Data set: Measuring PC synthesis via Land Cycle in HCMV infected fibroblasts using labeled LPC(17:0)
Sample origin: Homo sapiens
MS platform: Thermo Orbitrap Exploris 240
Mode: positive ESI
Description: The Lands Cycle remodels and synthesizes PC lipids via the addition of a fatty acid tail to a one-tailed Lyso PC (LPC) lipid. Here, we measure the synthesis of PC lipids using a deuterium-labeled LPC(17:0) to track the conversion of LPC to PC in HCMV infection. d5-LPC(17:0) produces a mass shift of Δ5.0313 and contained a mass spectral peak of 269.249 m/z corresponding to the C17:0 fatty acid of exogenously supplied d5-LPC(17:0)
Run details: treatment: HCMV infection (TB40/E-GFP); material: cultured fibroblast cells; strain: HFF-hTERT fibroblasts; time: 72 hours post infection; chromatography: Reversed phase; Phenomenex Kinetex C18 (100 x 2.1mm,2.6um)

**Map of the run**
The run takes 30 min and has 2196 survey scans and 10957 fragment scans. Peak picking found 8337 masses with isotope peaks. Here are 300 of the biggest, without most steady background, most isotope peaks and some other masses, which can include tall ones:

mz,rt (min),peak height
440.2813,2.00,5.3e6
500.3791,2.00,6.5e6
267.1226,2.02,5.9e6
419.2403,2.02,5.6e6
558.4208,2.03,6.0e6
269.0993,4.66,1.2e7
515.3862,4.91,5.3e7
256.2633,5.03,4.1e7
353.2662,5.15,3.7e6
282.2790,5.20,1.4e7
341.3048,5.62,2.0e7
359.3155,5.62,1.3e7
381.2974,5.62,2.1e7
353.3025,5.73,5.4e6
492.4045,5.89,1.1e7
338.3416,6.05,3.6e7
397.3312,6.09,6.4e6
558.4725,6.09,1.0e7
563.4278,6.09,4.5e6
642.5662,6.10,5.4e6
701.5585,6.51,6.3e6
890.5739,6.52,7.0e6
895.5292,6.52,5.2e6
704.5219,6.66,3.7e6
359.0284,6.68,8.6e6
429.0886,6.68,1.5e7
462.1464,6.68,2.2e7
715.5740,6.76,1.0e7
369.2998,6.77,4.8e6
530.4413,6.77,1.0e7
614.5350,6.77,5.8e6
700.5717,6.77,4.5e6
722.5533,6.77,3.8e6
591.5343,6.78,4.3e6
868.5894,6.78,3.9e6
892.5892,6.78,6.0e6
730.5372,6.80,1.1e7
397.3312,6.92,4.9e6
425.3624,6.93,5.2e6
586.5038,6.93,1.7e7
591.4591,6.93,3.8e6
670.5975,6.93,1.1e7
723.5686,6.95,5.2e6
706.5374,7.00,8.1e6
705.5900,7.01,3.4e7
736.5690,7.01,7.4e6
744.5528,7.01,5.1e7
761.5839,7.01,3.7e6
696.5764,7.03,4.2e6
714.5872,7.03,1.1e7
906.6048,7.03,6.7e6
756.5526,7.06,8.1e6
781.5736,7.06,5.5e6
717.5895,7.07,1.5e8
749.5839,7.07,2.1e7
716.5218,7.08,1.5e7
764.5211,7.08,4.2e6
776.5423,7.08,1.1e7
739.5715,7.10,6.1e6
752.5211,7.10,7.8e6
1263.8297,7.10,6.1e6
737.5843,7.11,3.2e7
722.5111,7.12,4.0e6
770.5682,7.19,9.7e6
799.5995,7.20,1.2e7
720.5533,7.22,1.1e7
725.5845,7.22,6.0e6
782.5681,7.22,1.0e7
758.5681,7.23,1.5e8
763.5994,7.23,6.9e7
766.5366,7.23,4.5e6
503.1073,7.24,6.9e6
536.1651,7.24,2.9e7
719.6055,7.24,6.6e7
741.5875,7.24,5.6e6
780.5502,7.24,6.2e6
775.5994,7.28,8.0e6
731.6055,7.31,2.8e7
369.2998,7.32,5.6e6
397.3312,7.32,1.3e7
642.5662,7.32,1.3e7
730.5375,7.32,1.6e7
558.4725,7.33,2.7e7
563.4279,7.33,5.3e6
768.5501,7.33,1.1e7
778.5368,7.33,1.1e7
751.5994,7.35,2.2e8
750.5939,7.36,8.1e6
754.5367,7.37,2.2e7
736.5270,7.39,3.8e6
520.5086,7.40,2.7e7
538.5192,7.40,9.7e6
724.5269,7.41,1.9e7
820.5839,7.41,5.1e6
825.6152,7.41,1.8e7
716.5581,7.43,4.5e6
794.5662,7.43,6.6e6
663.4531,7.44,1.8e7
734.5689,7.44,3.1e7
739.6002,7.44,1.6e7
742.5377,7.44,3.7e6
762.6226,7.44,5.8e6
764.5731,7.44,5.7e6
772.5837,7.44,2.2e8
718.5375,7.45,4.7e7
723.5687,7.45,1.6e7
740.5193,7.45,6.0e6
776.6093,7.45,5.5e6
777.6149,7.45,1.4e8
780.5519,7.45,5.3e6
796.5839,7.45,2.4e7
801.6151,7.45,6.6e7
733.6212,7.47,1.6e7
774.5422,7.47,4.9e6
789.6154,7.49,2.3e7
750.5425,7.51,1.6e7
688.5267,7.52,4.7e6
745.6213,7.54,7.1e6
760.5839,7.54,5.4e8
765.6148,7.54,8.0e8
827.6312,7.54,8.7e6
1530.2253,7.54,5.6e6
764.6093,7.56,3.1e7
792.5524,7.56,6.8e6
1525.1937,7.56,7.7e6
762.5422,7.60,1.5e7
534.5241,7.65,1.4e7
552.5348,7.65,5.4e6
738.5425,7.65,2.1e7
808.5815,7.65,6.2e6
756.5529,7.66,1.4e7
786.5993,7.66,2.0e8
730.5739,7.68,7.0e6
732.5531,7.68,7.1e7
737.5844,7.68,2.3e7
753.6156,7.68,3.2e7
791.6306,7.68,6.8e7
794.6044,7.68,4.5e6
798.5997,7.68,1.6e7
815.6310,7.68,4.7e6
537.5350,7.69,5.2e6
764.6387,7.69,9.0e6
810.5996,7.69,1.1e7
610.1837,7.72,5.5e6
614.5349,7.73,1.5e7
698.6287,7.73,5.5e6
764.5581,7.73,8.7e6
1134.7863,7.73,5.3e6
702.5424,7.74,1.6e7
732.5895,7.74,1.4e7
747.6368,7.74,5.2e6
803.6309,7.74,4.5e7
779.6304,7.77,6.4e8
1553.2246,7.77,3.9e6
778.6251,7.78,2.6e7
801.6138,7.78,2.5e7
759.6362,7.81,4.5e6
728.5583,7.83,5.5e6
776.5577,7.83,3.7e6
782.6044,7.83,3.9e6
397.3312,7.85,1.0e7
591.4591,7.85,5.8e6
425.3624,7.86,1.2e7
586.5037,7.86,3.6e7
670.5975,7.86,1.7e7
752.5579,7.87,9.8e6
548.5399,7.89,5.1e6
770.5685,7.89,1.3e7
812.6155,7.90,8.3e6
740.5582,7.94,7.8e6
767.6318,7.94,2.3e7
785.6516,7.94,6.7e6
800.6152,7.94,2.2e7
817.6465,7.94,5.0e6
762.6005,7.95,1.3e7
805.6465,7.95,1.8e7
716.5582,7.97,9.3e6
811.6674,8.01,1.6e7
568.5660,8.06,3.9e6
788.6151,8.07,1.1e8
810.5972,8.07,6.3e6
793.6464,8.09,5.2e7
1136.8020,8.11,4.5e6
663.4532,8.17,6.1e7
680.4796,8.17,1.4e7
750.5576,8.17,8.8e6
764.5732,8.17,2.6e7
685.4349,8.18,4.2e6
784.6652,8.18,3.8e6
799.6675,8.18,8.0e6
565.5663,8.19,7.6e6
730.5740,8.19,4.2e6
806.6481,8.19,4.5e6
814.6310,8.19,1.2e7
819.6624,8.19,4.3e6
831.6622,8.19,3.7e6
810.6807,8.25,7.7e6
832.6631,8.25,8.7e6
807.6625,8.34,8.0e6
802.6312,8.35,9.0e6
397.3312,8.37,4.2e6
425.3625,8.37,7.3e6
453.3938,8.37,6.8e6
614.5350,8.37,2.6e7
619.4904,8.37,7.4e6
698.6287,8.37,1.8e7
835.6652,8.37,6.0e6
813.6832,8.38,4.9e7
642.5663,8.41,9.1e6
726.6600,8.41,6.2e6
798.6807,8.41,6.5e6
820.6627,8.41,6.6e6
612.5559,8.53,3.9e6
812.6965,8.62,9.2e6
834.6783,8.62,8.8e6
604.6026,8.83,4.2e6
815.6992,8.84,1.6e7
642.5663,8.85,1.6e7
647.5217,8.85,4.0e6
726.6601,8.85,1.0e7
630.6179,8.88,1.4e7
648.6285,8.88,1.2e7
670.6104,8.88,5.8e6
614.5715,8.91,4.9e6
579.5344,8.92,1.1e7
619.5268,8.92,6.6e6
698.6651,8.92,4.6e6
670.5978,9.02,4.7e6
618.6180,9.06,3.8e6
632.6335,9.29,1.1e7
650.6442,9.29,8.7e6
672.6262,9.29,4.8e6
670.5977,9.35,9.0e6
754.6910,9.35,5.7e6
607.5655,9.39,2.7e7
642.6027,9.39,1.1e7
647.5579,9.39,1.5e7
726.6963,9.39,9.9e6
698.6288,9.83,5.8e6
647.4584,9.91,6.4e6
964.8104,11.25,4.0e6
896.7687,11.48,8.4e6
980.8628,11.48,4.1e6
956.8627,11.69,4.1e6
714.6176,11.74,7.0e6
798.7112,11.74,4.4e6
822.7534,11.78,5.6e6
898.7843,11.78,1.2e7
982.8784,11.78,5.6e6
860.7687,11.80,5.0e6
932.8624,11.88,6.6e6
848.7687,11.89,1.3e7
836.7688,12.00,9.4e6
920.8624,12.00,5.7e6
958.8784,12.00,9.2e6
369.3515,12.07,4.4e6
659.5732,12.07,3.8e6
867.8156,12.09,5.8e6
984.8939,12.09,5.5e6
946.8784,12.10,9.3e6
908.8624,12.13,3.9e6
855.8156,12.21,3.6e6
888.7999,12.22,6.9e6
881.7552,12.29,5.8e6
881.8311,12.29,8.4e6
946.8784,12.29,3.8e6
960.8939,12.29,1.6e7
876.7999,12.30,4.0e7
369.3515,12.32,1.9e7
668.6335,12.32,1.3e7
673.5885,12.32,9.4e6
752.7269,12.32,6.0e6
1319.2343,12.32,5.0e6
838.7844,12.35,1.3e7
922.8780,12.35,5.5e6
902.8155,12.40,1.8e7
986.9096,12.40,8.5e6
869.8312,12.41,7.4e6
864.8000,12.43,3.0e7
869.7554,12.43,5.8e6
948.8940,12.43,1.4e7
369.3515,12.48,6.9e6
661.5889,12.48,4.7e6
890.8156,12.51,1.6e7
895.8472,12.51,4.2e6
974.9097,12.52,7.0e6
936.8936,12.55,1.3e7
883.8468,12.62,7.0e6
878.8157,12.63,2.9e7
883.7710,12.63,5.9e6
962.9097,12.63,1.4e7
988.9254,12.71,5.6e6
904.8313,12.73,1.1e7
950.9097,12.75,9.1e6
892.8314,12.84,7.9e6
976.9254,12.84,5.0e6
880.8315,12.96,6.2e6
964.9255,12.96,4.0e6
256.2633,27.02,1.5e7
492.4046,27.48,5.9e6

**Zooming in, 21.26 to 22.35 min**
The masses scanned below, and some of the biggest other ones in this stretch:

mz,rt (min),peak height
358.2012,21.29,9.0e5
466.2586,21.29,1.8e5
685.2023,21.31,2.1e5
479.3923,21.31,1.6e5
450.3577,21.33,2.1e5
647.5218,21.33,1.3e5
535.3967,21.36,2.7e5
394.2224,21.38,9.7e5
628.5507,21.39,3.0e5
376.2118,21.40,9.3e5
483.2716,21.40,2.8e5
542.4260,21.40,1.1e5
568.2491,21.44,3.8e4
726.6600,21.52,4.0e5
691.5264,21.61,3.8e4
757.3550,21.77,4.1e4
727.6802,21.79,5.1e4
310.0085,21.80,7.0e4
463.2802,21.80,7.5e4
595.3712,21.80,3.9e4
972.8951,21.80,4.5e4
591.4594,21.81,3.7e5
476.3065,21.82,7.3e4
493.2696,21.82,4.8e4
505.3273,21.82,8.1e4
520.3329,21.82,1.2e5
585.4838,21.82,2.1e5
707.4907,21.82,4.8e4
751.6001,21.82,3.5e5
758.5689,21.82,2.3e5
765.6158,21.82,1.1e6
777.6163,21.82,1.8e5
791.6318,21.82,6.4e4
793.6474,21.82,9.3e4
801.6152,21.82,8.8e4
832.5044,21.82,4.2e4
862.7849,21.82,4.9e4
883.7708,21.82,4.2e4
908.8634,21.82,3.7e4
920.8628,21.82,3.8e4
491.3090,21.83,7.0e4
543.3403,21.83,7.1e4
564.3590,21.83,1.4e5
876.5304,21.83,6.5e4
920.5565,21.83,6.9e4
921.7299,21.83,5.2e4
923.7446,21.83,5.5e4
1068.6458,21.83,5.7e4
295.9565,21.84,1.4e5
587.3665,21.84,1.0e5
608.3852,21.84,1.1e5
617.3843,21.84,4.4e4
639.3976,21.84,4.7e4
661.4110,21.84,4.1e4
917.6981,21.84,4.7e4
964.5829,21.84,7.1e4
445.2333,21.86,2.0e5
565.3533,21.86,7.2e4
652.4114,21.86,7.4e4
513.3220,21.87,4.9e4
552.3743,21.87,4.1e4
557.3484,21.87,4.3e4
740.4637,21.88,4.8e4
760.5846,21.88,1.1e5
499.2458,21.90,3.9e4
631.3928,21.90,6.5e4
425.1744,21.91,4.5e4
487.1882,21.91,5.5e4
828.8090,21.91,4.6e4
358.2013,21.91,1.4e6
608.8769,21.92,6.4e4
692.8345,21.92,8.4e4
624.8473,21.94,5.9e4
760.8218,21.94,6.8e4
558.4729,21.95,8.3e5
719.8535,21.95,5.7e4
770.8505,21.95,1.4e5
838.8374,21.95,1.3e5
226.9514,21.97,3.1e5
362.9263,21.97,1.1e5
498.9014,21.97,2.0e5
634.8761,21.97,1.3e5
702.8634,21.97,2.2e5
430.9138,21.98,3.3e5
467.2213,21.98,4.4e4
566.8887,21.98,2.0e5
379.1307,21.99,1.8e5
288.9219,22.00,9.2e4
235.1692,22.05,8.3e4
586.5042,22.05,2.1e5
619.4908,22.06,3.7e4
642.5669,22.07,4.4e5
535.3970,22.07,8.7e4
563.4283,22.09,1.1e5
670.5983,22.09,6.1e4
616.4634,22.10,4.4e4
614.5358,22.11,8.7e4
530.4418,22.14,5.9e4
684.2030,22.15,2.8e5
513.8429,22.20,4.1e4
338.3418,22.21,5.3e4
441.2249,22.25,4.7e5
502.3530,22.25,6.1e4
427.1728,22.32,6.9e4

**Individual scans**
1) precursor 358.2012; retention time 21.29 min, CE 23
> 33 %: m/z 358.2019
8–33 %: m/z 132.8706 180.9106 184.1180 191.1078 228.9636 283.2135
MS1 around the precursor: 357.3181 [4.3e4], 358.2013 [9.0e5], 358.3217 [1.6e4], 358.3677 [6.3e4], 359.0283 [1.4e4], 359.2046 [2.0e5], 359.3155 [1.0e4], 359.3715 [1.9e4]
Ion formula probably C21H28NO4+. A better scan would help confirm this.

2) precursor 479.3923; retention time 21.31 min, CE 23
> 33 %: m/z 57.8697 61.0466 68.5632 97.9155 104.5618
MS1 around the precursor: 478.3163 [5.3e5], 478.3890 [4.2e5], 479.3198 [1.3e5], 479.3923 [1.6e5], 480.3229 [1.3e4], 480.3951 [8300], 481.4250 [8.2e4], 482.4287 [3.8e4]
Ion formula probably C29H52NO4+. The selected precursor is its M+1 isotope peak.

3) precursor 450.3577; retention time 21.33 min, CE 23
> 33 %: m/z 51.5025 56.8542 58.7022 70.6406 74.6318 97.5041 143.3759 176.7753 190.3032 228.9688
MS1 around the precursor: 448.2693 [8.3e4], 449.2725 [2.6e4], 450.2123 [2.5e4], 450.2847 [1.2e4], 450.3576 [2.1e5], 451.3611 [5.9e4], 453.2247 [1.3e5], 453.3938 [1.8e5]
Ion formula probably C27H48NO4+. A better scan would help confirm this. Some main peaks are unassigned, so the spectrum may be mixed.

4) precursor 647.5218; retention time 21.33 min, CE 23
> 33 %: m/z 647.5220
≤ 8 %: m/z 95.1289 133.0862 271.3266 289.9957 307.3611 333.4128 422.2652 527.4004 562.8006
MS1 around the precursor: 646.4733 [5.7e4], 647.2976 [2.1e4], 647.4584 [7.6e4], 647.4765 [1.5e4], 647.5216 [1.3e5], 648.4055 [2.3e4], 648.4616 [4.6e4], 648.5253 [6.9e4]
Composition C38H72NaO6+; not identified further. Another ion of the same compound would help confirm this.

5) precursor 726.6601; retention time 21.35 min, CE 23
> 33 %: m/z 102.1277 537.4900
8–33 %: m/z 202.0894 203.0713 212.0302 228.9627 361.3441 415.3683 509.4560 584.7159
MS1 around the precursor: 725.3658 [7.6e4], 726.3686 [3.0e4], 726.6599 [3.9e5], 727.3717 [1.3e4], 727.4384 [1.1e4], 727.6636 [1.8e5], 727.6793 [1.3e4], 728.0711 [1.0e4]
Ion formula probably C44H88NO6+.

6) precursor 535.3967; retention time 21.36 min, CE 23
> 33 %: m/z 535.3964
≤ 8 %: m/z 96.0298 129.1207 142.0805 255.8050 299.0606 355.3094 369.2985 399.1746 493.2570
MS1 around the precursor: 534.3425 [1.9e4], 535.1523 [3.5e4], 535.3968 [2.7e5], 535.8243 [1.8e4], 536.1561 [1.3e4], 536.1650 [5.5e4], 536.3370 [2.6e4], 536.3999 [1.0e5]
Ion formula probably C30H56NaO6+. Another ion of the same compound would help confirm this.

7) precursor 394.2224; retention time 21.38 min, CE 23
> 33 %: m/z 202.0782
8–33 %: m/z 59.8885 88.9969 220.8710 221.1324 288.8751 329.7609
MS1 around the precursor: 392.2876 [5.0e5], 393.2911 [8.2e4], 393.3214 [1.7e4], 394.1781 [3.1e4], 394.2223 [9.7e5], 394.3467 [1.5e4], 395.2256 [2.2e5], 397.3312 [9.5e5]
Ion formula probably C21H32NO6+. A better scan would help confirm this.

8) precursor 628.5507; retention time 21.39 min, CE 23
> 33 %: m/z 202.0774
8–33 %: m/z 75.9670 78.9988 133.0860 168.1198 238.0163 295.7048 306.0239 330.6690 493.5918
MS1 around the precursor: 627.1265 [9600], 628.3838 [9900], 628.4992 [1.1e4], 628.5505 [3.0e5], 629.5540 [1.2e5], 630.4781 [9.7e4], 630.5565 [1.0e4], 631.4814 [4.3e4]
Ion formula probably C37H74NO6+. A better scan would help confirm this.

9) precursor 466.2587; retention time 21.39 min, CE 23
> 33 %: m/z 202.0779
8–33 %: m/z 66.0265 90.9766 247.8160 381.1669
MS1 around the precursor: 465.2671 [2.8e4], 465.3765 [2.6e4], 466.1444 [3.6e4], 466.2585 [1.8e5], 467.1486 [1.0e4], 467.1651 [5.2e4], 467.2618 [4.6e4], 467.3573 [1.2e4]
Tentative formulas, best first: C28H36NO5+ 0.16.

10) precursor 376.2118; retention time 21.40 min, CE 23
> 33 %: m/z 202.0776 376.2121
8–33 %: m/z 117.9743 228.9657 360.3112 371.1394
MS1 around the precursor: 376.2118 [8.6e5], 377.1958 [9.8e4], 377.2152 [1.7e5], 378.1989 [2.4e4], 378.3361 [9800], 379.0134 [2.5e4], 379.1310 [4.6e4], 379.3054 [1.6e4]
Ion formula probably C21H30NO5+. A better scan would help confirm this.
Assigned peaks: 376.2121 C21H30NO5+ precursor; 202.0776 C16H10+•

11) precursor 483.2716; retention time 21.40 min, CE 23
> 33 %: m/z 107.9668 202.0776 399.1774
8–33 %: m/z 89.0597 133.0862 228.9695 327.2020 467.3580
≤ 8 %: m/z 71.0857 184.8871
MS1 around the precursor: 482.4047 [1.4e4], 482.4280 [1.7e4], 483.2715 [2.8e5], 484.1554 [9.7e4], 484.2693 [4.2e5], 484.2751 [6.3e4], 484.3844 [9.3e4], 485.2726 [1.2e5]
Unknown.

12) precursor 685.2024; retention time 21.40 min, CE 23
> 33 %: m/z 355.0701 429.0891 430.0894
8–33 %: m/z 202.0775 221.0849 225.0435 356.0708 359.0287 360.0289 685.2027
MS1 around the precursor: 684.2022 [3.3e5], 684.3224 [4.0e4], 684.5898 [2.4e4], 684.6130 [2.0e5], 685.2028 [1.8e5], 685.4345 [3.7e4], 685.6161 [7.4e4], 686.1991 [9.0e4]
Likely siloxane background ion. The spectrum may be mixed.

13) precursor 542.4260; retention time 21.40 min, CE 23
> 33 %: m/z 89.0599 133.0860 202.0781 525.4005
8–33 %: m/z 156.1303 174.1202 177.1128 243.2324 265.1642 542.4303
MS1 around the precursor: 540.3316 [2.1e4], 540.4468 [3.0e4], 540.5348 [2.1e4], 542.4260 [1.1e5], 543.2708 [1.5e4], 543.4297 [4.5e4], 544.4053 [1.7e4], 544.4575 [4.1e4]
Composition C27H60NO9+; not identified further.
Assigned peaks: 542.4303 C27H60NO9+ precursor; 525.4005 C27H57O9+; 265.1642 C12H25O6+; 243.2324 C15H31O2+; 177.1128 C8H17O4+; 133.0860 C6H13O3+; 89.0599 C4H9O2+

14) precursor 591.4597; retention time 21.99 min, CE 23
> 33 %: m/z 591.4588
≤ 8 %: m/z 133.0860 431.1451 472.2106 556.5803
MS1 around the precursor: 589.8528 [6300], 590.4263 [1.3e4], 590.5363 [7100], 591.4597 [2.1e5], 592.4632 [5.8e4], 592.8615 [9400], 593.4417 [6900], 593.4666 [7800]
Composition C34H64NaO6+; not identified further. Another ion of the same compound would help confirm this.

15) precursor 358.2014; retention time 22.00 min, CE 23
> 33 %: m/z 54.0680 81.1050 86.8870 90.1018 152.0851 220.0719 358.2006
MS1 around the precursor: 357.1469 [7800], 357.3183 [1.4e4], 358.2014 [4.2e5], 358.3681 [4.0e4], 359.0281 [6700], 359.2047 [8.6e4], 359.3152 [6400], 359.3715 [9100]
Ion formula probably C21H28NO4+. A better scan would help confirm this.

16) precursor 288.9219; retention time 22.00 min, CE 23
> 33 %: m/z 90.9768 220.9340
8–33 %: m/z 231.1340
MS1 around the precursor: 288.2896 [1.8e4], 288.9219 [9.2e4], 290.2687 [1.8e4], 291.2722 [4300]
Likely inorganic or metal-containing ion. A better scan would help confirm this.

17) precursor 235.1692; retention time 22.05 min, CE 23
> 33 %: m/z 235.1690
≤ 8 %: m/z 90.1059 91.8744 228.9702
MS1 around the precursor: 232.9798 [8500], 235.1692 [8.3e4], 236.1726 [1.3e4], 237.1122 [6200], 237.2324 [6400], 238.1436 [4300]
Composition C15H23O2+; not identified further. A better scan would help confirm this.

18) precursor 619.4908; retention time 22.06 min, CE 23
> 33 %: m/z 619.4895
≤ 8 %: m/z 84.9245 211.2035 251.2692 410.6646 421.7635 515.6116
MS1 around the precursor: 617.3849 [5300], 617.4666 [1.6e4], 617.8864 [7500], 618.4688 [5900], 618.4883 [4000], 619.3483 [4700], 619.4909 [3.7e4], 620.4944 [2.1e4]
Ion formula probably C36H68NaO6+. Another ion of the same compound would help confirm this.

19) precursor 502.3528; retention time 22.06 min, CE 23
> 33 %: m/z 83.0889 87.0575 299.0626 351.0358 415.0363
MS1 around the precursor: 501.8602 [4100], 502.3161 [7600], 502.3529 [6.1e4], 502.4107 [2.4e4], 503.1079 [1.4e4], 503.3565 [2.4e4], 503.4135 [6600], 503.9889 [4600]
Likely siloxane background ion. A better scan would help confirm this.

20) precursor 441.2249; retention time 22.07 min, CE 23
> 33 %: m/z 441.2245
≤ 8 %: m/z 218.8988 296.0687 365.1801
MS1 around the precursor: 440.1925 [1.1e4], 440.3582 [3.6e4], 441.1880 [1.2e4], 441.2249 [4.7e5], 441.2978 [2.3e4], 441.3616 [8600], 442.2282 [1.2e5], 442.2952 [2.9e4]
Ion formula probably C24H34NaO6+. A better scan would help confirm this.

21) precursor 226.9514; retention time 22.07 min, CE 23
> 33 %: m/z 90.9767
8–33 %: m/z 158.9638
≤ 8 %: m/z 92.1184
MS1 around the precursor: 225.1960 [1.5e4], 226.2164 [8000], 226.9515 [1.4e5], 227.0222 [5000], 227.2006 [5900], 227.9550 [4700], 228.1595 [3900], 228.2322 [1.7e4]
Likely salt cluster ion. A better scan would help confirm this.

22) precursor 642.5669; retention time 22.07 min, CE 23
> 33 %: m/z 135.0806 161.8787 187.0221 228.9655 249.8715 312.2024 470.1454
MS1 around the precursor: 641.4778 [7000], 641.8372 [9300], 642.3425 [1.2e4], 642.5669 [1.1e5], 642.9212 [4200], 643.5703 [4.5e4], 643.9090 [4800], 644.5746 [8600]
Ion formula probably C38H76NO6+. A better scan would help confirm this. Some main peaks are unassigned, so the spectrum may be mixed.

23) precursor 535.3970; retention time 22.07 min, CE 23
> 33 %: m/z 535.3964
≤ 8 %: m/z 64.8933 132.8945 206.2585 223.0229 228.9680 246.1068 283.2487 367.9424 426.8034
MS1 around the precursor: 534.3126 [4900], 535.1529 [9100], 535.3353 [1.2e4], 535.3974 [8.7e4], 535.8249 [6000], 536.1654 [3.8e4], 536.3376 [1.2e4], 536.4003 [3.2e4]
Ion formula probably C30H56NaO6+. Another ion of the same compound would help confirm this.

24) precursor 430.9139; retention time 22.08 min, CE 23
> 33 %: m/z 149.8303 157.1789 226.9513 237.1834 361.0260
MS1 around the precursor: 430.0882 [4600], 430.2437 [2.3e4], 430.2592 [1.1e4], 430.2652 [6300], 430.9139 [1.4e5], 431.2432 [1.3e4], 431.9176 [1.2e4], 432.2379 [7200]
Likely salt cluster ion. A better scan would help confirm this.

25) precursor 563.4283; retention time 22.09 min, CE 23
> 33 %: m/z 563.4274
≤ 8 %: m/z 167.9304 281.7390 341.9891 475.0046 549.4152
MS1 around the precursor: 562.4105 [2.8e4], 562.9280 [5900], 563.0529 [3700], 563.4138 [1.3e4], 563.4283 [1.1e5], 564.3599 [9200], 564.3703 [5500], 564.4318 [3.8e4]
Ion formula probably C32H60NaO6+. Another ion of the same compound would help confirm this.

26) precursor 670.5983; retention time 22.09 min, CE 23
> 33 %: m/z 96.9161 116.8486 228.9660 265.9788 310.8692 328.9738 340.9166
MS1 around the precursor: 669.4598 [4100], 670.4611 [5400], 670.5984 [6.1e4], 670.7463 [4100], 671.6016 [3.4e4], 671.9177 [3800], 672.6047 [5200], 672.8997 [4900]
Likely inorganic or metal-containing ion.

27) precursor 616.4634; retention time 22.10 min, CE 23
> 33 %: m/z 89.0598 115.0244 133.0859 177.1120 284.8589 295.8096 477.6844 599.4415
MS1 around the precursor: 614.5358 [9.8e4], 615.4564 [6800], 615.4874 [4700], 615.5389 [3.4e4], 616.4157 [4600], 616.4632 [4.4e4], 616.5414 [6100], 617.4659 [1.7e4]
[M+NH4]+ of C30H62O11; a weak lead is CCCCCCCCCCOCCOCCOCCOCCOCCOCCOCCOCCOCCOCCO or something close to it. A better scan would help confirm this.
Assigned peaks: 177.1120 C8H17O4+; 133.0859 C6H13O3+; 89.0598 C4H9O2+
Ranked candidates for C30H62O11 [M+NH4]+: 35% CCCCCCCCCCOCCOCCOCCOCCOCCOCCOCCOCCOCCOCCO; 7% CCCCCCCCCCCCOOCCOCCOCCOCCOCCOCCOCCOCCOCCO; 7% CCCCCCOCCOCCOCCOCCOCCOCCOCCOCCOCCOCCOCCCC; 51% none of these

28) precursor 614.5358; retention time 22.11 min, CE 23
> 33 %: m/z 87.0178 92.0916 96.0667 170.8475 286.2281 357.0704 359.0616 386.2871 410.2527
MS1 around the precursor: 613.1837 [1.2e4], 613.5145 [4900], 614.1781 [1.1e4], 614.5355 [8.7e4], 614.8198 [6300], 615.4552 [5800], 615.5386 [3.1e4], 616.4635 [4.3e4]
Composition C36H72NO6+; not identified further. A better scan would help confirm this. Some main peaks are unassigned, so the spectrum may be mixed.

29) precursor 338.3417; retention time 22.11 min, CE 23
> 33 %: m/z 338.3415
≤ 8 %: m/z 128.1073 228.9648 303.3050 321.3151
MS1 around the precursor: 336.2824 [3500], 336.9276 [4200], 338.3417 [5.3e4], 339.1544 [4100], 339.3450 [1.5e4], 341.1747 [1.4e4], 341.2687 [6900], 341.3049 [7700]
Ion C22H44NO+, likely [M+H]+ of C22H43NO; structure open.
Assigned peaks: 338.3415 C22H44NO+ precursor; 321.3151 C22H41O+; 303.3050 C22H39+; 128.1073 C7H14NO+

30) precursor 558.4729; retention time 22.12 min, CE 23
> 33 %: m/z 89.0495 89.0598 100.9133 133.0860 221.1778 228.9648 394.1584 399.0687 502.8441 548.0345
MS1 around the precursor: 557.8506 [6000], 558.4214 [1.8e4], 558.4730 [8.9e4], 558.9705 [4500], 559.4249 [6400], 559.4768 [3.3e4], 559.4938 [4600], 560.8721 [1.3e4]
Ion formula probably C32H64NO6+. A better scan would help confirm this. Some main peaks are unassigned, so the spectrum may be mixed.

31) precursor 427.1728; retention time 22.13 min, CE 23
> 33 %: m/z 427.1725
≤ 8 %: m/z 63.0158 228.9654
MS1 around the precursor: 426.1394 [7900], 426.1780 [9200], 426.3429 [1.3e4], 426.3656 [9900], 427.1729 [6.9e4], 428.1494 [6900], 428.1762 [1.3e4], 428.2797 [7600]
Ion formula probably C22H28NaO7+. Another ion of the same compound would help confirm this.

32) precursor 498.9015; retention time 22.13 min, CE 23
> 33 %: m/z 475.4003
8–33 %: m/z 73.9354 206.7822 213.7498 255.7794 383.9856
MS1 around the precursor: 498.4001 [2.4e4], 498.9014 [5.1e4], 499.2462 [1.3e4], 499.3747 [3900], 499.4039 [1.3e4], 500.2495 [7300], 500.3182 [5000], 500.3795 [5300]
Likely salt cluster ion. The spectrum may be mixed.

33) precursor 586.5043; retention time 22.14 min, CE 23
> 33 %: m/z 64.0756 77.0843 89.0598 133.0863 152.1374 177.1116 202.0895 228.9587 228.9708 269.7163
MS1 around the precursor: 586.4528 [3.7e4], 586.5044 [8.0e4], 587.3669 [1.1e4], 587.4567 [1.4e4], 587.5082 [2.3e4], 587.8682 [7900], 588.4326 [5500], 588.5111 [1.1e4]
Composition C34H68NO6+; not identified further. A better scan would help confirm this. Some main peaks are unassigned, so the spectrum may be mixed.

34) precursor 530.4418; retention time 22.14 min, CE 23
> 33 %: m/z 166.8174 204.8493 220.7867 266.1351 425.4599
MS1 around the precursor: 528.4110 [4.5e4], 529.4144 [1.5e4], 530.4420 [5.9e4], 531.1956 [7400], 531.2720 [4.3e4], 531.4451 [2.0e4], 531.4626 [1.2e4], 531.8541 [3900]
Ion formula probably C30H60NO6+. A better scan would help confirm this. Some main peaks are unassigned, so the spectrum may be mixed.

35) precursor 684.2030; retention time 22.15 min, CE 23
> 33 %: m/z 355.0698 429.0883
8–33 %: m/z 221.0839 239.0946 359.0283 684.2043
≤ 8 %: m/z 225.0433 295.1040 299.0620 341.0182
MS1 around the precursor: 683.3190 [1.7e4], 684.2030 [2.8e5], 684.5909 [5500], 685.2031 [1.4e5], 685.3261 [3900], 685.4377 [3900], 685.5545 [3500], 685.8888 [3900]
Likely siloxane background ion.

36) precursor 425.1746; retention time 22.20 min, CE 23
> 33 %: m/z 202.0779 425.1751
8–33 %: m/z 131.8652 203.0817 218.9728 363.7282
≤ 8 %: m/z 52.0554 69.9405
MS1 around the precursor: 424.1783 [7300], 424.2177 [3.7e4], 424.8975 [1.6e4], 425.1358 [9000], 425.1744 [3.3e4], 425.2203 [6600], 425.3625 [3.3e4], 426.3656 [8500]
Tentative formulas, best first: C22H31Cl2N2O2+ 0.16. The spectrum may be mixed.

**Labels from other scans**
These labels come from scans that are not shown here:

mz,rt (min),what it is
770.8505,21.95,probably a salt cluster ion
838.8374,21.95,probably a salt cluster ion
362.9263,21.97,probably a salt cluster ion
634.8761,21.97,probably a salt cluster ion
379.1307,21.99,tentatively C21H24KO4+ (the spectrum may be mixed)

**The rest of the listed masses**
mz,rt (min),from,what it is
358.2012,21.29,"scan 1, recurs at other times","tentatively C21H28NO4+ (perhaps background, or a peak's tail)"
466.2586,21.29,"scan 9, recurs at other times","not assigned (perhaps background, or a peak's tail)"
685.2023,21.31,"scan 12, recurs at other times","probably a siloxane background ion (perhaps background, or a peak's tail)"
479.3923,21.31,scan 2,perhaps an isotope peak of C29H52NO4+
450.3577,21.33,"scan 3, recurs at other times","tentatively C27H48NO4+ (the spectrum may be mixed) (perhaps background, or a peak's tail)"
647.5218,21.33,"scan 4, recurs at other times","probably C38H72NaO6+ (perhaps background, or a peak's tail)"
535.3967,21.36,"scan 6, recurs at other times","tentatively C30H56NaO6+ (perhaps background, or a peak's tail)"
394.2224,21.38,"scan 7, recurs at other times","tentatively C21H32NO6+ (perhaps background, or a peak's tail)"
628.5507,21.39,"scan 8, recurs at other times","tentatively C37H74NO6+ (perhaps background, or a peak's tail)"
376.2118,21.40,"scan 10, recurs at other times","tentatively C21H30NO5+ (perhaps background, or a peak's tail)"
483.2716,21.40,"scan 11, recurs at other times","not assigned (perhaps background, or a peak's tail)"
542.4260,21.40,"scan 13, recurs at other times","C27H60NO9+ (perhaps background, or a peak's tail)"
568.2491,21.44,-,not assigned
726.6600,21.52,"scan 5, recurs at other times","tentatively C44H88NO6+ (perhaps background, or a peak's tail)"
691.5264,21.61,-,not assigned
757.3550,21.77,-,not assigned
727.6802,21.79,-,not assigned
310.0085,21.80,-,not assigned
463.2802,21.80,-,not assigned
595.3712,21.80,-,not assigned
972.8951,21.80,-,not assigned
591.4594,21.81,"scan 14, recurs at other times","probably C34H64NaO6+ (perhaps background, or a peak's tail)"
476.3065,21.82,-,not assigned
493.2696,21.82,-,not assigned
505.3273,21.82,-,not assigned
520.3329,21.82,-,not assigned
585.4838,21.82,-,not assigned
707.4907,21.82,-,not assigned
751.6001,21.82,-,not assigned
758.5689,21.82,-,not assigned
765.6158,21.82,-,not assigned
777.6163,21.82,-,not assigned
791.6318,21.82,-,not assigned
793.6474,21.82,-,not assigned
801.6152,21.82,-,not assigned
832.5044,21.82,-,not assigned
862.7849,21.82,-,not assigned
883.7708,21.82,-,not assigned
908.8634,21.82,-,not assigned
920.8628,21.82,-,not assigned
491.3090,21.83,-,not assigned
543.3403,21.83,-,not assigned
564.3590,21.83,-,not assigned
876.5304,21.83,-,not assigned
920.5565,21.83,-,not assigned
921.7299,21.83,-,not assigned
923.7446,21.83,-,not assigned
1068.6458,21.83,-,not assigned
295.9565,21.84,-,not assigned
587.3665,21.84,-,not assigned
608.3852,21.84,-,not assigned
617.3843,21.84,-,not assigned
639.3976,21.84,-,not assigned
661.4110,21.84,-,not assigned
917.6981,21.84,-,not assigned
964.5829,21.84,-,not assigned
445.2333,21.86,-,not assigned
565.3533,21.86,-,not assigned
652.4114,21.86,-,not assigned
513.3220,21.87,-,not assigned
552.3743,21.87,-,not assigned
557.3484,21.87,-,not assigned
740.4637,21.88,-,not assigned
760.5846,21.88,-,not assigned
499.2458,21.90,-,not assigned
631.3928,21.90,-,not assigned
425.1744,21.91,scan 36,not assigned
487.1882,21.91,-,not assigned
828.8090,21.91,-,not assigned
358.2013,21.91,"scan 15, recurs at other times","tentatively C21H28NO4+ (perhaps background, or a peak's tail)"
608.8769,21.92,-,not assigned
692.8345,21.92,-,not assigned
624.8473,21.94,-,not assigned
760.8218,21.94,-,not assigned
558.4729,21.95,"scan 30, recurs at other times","tentatively C32H64NO6+ (the spectrum may be mixed) (perhaps background, or a peak's tail)"
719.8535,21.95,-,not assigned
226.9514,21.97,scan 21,probably a salt cluster ion
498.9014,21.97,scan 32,probably a salt cluster ion
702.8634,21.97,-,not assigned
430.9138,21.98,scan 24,probably a salt cluster ion
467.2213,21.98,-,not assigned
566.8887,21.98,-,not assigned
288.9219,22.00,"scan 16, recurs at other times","probably an inorganic or metal-containing ion (perhaps background, or a peak's tail)"
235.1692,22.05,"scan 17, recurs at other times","probably C15H23O2+ (perhaps background, or a peak's tail)"
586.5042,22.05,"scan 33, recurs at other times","probably C34H68NO6+ (the spectrum may be mixed) (perhaps background, or a peak's tail)"
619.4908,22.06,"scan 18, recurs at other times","tentatively C36H68NaO6+ (perhaps background, or a peak's tail)"
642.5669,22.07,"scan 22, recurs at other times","tentatively C38H76NO6+ (the spectrum may be mixed) (perhaps background, or a peak's tail)"
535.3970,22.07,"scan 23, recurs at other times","tentatively C30H56NaO6+ (perhaps background, or a peak's tail)"
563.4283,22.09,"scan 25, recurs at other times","tentatively C32H60NaO6+ (perhaps background, or a peak's tail)"
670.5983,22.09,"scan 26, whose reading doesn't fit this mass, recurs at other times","not assigned (perhaps background, or a peak's tail)"
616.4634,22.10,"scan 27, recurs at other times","tentatively CCCCCCCCCCOCCOCCOCCOCCOCCOCCOCCOCCOCCOCCO or an isomer, C30H62O11 [M+NH4]+, usually a lab contaminant (perhaps background, or a peak's tail)"
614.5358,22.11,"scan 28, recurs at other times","probably C36H72NO6+ (the spectrum may be mixed) (perhaps background, or a peak's tail)"
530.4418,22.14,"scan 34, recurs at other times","tentatively C30H60NO6+ (the spectrum may be mixed) (perhaps background, or a peak's tail)"
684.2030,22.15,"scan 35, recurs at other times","probably a siloxane background ion (perhaps background, or a peak's tail)"
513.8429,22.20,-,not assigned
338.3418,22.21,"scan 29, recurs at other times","probably C22H43NO [M+H]+ (perhaps background, or a peak's tail)"
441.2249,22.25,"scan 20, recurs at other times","tentatively C24H34NaO6+ (perhaps background, or a peak's tail)"
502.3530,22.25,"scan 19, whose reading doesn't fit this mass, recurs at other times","not assigned (perhaps background, or a peak's tail)"
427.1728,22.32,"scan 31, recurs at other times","tentatively C22H28NaO7+ (perhaps background, or a peak's tail)"